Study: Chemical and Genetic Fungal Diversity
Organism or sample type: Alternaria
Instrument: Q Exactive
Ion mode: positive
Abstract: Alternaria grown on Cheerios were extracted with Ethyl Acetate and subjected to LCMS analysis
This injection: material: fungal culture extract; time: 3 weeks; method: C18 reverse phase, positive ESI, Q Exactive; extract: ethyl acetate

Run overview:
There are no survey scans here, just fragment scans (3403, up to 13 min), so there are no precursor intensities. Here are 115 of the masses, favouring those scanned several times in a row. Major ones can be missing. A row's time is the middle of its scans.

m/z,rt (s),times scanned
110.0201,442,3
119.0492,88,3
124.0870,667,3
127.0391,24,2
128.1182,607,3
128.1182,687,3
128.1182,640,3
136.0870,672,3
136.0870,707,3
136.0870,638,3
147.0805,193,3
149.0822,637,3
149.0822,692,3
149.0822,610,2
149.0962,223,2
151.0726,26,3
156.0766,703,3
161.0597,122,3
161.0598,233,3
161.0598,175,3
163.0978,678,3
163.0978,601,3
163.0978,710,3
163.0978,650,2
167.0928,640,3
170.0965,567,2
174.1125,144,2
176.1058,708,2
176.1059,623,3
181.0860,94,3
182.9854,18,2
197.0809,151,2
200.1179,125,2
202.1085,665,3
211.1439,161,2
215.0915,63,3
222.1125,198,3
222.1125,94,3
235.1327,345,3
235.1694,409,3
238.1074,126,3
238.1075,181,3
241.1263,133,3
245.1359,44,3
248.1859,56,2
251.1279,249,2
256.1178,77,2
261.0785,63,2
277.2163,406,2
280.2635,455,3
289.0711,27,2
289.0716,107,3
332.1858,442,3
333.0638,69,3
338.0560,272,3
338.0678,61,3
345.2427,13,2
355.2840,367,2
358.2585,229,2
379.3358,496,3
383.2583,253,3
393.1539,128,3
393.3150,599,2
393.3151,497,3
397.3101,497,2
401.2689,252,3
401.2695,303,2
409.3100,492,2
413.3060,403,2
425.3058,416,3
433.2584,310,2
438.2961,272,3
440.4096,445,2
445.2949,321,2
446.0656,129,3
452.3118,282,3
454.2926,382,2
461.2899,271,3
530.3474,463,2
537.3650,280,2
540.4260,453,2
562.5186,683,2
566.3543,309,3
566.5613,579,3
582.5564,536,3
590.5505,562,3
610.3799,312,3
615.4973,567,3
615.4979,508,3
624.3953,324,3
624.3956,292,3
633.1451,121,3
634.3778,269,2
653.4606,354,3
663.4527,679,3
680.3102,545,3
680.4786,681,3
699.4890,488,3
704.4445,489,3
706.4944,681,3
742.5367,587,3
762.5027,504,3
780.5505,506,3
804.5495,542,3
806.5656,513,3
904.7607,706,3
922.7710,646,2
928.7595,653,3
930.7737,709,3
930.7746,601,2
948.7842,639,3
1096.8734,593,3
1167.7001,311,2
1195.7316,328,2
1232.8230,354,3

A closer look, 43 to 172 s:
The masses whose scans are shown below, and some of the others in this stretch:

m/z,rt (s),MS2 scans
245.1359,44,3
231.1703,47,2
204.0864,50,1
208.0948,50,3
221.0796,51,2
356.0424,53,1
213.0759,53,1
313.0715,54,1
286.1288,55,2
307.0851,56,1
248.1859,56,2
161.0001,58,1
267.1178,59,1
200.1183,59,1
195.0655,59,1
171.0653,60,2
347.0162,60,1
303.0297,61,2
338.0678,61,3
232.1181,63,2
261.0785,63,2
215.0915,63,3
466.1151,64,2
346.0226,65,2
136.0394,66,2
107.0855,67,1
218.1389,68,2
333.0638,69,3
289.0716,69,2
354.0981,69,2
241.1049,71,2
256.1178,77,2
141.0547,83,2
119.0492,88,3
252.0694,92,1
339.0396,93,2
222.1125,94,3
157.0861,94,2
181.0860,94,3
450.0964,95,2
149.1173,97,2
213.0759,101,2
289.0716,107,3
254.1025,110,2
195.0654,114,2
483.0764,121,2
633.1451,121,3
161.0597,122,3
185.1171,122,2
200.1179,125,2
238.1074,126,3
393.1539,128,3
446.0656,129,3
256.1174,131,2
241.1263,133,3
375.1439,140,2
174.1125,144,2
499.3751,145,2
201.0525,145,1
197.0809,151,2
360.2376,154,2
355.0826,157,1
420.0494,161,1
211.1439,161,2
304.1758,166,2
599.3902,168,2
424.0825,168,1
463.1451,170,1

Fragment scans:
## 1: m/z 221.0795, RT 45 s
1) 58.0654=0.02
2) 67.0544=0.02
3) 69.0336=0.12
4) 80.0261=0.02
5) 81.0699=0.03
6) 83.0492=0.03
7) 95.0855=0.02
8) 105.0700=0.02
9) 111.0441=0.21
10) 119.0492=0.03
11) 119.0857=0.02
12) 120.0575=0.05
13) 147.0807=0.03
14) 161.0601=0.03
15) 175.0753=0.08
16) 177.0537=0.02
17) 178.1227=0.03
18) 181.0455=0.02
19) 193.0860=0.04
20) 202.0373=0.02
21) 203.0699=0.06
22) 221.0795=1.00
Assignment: The ion at 111.0441 would be the monomer if this is a proton-bound dimer. Losses from the precursor: H2O to 203.0699. Fragments with one fitting formula: 119.0857 C9H11+, 111.0441 C6H7O2+, 105.0700 C8H9+, 95.0855 C7H11+, 83.0492 C5H7O+, 81.0699 C6H9+, 69.0336 C4H5O+, 67.0544 C5H7+, 58.0654 C3H8N+.

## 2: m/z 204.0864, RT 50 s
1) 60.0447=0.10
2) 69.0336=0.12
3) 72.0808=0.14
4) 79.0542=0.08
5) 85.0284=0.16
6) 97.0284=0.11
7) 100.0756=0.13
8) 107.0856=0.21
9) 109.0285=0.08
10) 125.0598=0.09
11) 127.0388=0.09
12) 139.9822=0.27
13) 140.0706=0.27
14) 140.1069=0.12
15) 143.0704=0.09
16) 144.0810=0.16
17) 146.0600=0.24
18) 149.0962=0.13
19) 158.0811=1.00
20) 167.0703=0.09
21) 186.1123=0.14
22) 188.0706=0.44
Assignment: Ion formula probably C8H14NO5+. This scan alone may not settle the call. Confidence 0.86.
Fragment ions: 60.0447 = C2H6NO+; 69.0336 = C4H5O+; 72.0808 = C4H10N+; 79.0542 = C6H7+; 85.0284 = C4H5O2+; 97.0284 = C5H5O2+; 100.0756 = C5H10NO+; 109.0285 = C6H5O2+; 125.0598 = C7H9O2+ (CH5NO3 lost); 127.0388 = C6H7O3+ (C2H7NO2 lost); 140.0706 = C7H10NO2+ (CH2O2 + H2O lost); 143.0704 = C7H11O3+ (CH3NO2 lost); 158.0811 = C7H12NO3+ (CH2O2 lost)

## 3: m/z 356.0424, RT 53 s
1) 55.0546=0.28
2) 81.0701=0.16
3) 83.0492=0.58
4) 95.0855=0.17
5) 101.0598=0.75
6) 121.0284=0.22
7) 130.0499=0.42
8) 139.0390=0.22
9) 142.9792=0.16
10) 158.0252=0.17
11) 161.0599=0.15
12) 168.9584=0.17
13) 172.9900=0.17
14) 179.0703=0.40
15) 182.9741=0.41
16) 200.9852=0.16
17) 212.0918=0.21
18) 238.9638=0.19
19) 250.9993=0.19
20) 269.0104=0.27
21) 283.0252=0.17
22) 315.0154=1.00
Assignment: Likely metal adduct ion. Confidence 0.53.

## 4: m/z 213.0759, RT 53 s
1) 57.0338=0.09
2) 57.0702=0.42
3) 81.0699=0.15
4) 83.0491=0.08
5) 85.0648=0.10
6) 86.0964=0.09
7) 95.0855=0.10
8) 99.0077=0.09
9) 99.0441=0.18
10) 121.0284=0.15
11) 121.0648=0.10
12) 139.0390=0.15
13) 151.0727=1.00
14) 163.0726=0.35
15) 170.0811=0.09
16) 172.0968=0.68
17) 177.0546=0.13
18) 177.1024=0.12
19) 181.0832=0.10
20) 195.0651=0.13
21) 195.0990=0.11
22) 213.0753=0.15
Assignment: The ion is C10H13O5+. Much of the strong signal is not assigned to this ion.

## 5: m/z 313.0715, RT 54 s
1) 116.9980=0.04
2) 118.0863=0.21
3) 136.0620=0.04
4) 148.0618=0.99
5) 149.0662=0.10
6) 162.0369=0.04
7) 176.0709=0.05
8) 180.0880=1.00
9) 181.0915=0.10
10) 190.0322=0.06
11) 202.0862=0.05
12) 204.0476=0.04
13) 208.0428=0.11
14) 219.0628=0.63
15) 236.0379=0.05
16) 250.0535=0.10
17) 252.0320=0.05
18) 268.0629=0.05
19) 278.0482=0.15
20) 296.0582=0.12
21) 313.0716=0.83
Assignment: Ion formula probably C12H18NaO6S+. This scan alone may not settle the call. Much of the strong signal is not assigned to this ion.

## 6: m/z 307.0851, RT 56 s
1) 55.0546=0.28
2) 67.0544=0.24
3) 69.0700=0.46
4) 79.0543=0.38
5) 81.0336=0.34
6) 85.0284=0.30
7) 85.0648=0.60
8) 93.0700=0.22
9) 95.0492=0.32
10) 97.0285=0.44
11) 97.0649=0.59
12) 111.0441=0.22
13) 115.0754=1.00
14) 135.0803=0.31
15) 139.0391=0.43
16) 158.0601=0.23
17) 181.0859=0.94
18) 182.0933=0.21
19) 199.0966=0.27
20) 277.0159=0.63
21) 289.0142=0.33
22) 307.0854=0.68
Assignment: Fragments with one fitting formula: 139.0391 C7H7O3+, 135.0803 C9H11O+, 115.0754 C6H11O2+, 111.0441 C6H7O2+, 97.0649 C6H9O+, 97.0285 C5H5O2+, 95.0492 C6H7O+, 93.0700 C7H9+, 85.0648 C5H9O+, 85.0284 C4H5O2+, 81.0336 C5H5O+, 79.0543 C6H7+, 69.0700 C5H9+, 67.0544 C5H7+, 55.0546 C4H7+.

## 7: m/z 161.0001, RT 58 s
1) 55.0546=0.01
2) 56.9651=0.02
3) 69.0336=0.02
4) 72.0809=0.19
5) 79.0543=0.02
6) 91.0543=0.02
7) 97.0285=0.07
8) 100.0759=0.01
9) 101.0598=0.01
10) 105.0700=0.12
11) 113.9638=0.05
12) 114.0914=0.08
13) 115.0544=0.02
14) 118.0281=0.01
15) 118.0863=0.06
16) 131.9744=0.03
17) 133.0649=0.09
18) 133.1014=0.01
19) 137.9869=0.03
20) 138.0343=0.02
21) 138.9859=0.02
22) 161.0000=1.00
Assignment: Fragments with one fitting formula: 97.0285 C5H5O2+, 69.0336 C4H5O+.

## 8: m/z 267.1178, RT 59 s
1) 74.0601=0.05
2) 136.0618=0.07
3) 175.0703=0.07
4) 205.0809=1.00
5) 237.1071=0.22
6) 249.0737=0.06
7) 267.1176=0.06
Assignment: Ion C8H16N6NaO3+, likely [M+Na]+ of C8H16N6O3; structure open. Confidence 0.76.
Structure candidates for C8H16N6O3 [M+Na]+, most likely first: COCN(COC)c1nc(N)nc(NCO)n1 47%; COCNc1nc(NCO)nc(NCOC)n1 10%; COCNc1nc(N)nc(N(CO)COC)n1 5%; other 38%
Fragment ions: 74.0601 = C3H8NO+; 136.0618 = C5H6N5+; 205.0809 = C6H10N6NaO+ (C2H6O2 lost); 237.1071 = C7H14N6NaO2+ (CH2O lost); 267.1176 = C8H16N6NaO3+ precursor

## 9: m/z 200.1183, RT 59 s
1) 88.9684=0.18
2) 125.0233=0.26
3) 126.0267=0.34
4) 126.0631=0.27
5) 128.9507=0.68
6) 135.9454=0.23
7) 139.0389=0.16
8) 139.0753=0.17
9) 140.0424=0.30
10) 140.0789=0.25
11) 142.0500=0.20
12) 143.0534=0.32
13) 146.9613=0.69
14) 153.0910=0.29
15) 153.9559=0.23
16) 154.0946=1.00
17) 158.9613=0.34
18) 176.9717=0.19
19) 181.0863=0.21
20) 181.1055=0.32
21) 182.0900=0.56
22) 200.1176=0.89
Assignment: No confident match or formula.

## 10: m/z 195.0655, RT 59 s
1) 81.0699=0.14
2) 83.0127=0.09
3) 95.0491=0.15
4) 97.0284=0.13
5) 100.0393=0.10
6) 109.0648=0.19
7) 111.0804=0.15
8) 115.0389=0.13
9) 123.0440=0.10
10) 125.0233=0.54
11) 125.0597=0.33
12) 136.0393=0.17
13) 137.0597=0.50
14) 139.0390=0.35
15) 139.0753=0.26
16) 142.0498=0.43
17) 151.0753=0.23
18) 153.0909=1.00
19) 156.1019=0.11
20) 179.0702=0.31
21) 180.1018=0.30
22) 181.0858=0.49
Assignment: Ion C10H11O4+, likely [M+H]+ of C10H10O4; structure open. Confidence 0.80.
Fragment ions: 81.0699 = C6H9+; 83.0127 = C4H3O2+; 95.0491 = C6H7O+; 97.0284 = C5H5O2+ (C5H6O2 lost); 109.0648 = C7H9O+ (C3H2O3 lost); 111.0804 = C7H11O+ (C3O3 lost); 115.0389 = C5H7O3+ (C5H4O lost); 123.0440 = C7H7O2+ (C3H4O2 lost); 125.0233 = C6H5O3+ (C4H6O lost); 125.0597 = C7H9O2+ (C3H2O2 lost); 137.0597 = C8H9O2+ (C2H2O2 lost); 139.0390 = C7H7O3+ (C3H4O lost); 139.0753 = C8H11O2+ (C2O2 lost); 151.0753 = C9H11O2+ (CO2 lost)

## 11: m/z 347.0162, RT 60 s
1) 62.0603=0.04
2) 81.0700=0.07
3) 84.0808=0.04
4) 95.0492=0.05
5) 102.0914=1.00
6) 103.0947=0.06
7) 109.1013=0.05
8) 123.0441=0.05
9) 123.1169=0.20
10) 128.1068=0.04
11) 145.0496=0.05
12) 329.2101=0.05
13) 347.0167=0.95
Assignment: Fragments with one fitting formula: 123.1169 C9H15+, 109.1013 C8H13+, 102.0914 C5H12NO+, 95.0492 C6H7O+, 81.0700 C6H9+.

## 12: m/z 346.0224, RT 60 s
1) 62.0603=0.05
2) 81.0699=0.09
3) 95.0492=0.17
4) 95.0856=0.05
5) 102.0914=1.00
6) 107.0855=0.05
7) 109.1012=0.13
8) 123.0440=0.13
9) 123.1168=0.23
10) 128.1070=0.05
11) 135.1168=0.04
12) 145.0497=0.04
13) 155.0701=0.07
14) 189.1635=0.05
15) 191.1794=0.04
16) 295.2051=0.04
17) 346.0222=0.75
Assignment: Fragments with one fitting formula: 155.0701 C8H11O3+, 123.1168 C9H15+, 123.0440 C7H7O2+, 109.1012 C8H13+, 107.0855 C8H11+, 102.0914 C5H12NO+, 95.0492 C6H7O+, 81.0699 C6H9+, 62.0603 C2H8NO+.

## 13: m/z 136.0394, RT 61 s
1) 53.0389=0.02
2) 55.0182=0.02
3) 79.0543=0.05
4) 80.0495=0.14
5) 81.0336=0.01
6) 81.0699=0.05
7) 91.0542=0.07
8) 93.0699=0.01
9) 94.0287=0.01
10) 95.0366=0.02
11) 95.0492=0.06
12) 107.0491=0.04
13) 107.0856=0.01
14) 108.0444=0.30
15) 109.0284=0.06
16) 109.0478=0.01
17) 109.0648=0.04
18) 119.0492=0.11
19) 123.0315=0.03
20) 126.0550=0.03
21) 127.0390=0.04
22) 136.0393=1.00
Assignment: Tentatively 5-Aminosalicylic acid, Nc1ccc(O)c(C(=O)O)c1 (C7H7NO3, [M+H-H2O]+). Confidence 0.63. Class: Benzene and substituted derivatives.
Structure candidates for C7H7NO3 [M+H-H2O]+, most likely first: 5-Aminosalicylic acid, Nc1ccc(O)c(C(=O)O)c1 63%; 3-Hydroxyanthranilic acid, Nc1c(O)cccc1C(=O)O 6%; 3-aminosalicylic acid, Nc1cccc(C(=O)O)c1O 4%; other 27%
Fragment ions: 53.0389 = C4H5+ (C3HNO2 lost); 55.0182 = C3H3O+ (C4H3NO lost); 80.0495 = C5H6N+ (C2O2 lost); 81.0336 = C5H5O+ (C2HNO lost); 94.0287 = C5H4NO+ (C2H2O lost); 108.0444 = C6H6NO+ (CO lost); 109.0284 = C6H5O2+ (HCN lost); 123.0315 = C6H5NO2+•; 136.0393 = C7H6NO2+ precursor

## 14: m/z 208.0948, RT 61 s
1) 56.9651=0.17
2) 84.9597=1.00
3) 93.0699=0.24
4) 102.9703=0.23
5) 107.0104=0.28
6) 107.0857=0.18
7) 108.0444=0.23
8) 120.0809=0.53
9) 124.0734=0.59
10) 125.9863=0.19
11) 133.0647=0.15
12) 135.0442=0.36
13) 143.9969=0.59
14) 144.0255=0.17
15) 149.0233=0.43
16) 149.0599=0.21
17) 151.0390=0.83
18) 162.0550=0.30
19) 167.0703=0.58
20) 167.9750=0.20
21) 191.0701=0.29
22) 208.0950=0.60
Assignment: Ion formula probably C9H15NNaO3+. Another ion of the same compound would help confirm this.

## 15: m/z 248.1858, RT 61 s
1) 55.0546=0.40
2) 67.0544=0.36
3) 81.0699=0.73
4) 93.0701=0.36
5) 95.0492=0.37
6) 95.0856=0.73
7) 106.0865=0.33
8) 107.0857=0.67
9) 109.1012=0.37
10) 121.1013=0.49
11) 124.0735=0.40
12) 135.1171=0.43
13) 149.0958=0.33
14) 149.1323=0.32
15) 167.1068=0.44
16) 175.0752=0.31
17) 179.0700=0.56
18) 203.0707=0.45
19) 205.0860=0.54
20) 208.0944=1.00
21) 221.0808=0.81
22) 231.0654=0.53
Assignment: Ion formula probably C12H26NO4+. This scan alone may not settle the call. Confidence 0.74.
Fragment ions: 55.0546 = C4H7+; 67.0544 = C5H7+; 81.0699 = C6H9+; 93.0701 = C7H9+; 95.0492 = C6H7O+; 95.0856 = C7H11+; 107.0857 = C8H11+; 109.1012 = C8H13+; 121.1013 = C9H13+; 135.1171 = C10H15+; 149.0958 = C10H13O+; 149.1323 = C11H17+; 167.1068 = C10H15O2+

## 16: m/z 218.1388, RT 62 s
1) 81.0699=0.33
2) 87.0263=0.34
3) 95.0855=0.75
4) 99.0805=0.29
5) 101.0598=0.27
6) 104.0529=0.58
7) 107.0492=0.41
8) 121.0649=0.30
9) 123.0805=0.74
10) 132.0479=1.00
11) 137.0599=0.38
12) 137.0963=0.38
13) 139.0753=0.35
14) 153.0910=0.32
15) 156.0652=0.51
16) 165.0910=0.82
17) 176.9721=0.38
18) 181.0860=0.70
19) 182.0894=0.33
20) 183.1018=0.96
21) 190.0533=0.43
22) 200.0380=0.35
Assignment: The ion is C10H20NO4+. Confidence 0.97.
Fragment ions: 81.0699 = C6H9+; 95.0855 = C7H11+; 99.0805 = C6H11O+; 101.0598 = C5H9O2+; 107.0492 = C7H7O+; 121.0649 = C8H9O+; 123.0805 = C8H11O+; 137.0599 = C8H9O2+; 137.0963 = C9H13O+; 139.0753 = C8H11O2+; 153.0910 = C9H13O2+; 156.0652 = C7H10NO3+; 165.0910 = C10H13O2+ (2 H2O + NH3 lost); 183.1018 = C10H15O3+ (H2O + NH3 lost)

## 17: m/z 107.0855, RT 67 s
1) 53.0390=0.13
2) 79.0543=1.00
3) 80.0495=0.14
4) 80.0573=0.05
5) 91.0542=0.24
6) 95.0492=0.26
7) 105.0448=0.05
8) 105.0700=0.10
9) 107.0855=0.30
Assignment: Ion formula probably C8H11+. Confidence 0.82.
Fragment ions: 53.0390 = C4H5+ (C4H6 lost); 79.0543 = C6H7+ (C2H4 lost); 91.0542 = C7H7+ (CH4 lost); 107.0855 = C8H11+ precursor

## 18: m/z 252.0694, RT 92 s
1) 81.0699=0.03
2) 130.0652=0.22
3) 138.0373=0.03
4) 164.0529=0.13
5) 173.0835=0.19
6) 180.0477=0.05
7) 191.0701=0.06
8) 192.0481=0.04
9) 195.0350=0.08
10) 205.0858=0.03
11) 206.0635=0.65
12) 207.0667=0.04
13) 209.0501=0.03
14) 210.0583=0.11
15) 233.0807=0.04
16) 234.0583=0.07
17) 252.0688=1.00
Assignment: Ion C12H14NO3S+, likely [M+H]+ of C12H13NO3S; structure open. Confidence 0.90.
Fragment ions: 81.0699 = C6H9+; 130.0652 = C9H8N+; 138.0373 = C7H8NS+; 164.0529 = C9H10NS+ (C3H4O3 lost); 173.0835 = C11H11NO+•; 180.0477 = C9H10NOS+ (C3H4O2 lost); 191.0701 = C11H11O3+ (CH3NS lost); 192.0481 = C10H10NOS+ (C2H4O2 lost); 195.0350 = C9H9NO2S+•; 205.0858 = C12H13O3+ (HNS lost); 206.0635 = C11H12NOS+ (CH2O2 lost); 210.0583 = C10H12NO2S+ (C2H2O lost); 234.0583 = C12H12NO2S+ (H2O lost); 252.0688 = C12H14NO3S+ precursor

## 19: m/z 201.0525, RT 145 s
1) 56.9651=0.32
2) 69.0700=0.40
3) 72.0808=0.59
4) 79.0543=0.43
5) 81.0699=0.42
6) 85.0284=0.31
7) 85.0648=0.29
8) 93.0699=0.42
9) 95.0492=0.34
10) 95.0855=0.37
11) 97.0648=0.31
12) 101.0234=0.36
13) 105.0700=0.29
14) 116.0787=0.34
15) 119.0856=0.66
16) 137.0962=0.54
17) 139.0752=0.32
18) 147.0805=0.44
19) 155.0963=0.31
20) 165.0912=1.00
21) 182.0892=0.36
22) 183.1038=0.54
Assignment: Ion formula probably C10H10NaO3+. Another ion of the same compound would help confirm this. Much of the strong signal is not assigned to this ion.

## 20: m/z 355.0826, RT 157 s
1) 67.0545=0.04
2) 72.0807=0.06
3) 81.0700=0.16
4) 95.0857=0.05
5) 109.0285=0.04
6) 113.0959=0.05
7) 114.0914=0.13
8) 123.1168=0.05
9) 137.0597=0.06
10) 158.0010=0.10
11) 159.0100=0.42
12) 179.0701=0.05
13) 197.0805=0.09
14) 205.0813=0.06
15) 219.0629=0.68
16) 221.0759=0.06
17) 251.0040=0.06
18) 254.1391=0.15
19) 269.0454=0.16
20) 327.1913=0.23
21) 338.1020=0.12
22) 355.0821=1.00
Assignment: Fragments with one fitting formula: 123.1168 C9H15+, 114.0914 C6H12NO+, 113.0959 C7H13O+, 109.0285 C6H5O2+, 95.0857 C7H11+, 81.0700 C6H9+, 72.0807 C4H10N+, 67.0545 C5H7+.

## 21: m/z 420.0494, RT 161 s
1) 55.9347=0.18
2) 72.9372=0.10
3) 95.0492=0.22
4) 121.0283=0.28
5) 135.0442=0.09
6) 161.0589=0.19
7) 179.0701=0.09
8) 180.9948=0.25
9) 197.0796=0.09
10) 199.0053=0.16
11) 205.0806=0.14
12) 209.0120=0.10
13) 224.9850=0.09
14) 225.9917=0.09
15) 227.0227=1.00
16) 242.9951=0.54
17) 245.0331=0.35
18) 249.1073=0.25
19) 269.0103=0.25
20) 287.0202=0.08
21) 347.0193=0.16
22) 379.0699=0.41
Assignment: Fragments with one fitting formula: 95.0492 C6H7O+.

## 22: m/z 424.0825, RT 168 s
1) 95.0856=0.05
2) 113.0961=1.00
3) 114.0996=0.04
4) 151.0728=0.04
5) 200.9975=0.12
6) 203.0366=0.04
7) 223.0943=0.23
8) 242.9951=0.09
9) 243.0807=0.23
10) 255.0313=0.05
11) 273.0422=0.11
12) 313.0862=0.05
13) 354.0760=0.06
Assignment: Fragments with one fitting formula: 113.0961 C7H13O+. Candidate ion formulas, none certain: C20H19NNaO6S+, score 0.18.

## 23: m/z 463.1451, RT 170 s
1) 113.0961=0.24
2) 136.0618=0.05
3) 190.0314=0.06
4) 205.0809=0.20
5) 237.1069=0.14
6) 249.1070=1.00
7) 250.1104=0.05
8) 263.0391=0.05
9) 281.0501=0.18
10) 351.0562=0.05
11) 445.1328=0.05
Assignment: Ion C23H28ClN2O4S+, likely [M+H]+ of C23H27ClN2O4S; structure open. Confidence 0.75.
Structure candidates for C23H27ClN2O4S [M+H]+, most likely first: COc1ccc(CCC2(C3CCCC3)CC(O)=C(Sc3nccn3C)C(=O)O2)cc1Cl 21%; COc1ccc(CCC2(C3CCCC3)CC(=O)C(Sc3nccn3C)C(=O)O2)cc1Cl 6%; other 73%
Fragment ions: 113.0961 = C7H13O+; 190.0314 = C10H8NOS+; 205.0809 = C10H18ClS+; 237.1069 = C11H22ClOS+; 249.1070 = C12H22ClOS+; 281.0501 = C13H14ClN2OS+; 351.0562 = C16H16ClN2O3S+

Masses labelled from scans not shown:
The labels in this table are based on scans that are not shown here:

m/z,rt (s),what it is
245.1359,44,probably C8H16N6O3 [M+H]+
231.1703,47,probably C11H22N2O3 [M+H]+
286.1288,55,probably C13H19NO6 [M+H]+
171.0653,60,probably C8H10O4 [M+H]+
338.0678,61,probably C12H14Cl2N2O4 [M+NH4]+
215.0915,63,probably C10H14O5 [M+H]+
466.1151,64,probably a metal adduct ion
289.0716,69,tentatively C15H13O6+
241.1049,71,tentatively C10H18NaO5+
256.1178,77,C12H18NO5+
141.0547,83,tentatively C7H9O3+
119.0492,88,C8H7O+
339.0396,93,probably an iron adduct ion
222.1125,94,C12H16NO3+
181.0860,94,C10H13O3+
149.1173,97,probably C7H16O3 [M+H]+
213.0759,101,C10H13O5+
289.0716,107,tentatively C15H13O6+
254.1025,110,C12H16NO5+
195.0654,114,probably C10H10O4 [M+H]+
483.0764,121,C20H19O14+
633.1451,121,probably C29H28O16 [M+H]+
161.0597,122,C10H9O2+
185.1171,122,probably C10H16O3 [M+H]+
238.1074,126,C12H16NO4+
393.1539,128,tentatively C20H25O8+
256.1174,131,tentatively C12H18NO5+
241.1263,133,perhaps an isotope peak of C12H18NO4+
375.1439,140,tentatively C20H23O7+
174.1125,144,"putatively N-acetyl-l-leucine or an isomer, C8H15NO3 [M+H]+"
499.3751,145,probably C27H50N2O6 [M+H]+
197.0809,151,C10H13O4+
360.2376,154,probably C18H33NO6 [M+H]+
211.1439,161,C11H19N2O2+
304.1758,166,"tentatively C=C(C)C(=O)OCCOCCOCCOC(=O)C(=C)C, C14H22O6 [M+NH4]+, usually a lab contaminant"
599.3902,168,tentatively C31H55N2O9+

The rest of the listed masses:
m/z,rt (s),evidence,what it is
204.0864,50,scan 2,tentatively C8H14NO5+
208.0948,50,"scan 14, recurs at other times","tentatively C9H15NNaO3+ (perhaps background, or a peak's tail)"
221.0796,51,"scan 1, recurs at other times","unknown (perhaps background, or a peak's tail)"
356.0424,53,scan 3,probably a metal adduct ion
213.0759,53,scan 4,probably C10H13O5+ (the spectrum may be mixed)
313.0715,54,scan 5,tentatively C12H18NaO6S+ (the spectrum may be mixed)
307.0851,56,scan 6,unknown
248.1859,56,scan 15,tentatively C12H26NO4+
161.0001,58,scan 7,unknown
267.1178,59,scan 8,probably C8H16N6O3 [M+Na]+
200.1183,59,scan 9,unknown
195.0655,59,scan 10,probably C10H10O4 [M+H]+
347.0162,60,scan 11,unknown
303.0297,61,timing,probably [M+H-H2O]+ of the molecule that gives 338.0678 (C12H14Cl2N2O4)
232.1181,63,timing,probably [M+NH4]+ of the molecule that gives 215.0915 (C10H14O5)
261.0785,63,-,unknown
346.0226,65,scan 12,unknown
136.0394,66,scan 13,"tentatively 5-Aminosalicylic acid, C7H7NO3 [M+H-H2O]+"
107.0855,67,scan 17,tentatively C8H11+
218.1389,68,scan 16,C10H20NO4+
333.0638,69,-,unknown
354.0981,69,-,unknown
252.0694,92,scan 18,probably C12H13NO3S [M+H]+
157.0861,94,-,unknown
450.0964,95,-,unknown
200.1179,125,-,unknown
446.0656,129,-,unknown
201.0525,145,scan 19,tentatively C10H10NaO3+ (the spectrum may be mixed)
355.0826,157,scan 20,unknown
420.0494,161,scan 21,unknown
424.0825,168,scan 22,unknown
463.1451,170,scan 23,probably C23H27ClN2O4S [M+H]+

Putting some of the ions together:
- At 61 s, 2 masses probably come from one molecule, C12H14Cl2N2O4: 338.0678 [M+NH4]+ and 303.0297 [M+H-H2O]+.
- At 63 s, 2 masses probably come from one molecule, C10H14O5: 215.0915 [M+H]+ and 232.1181 [M+NH4]+.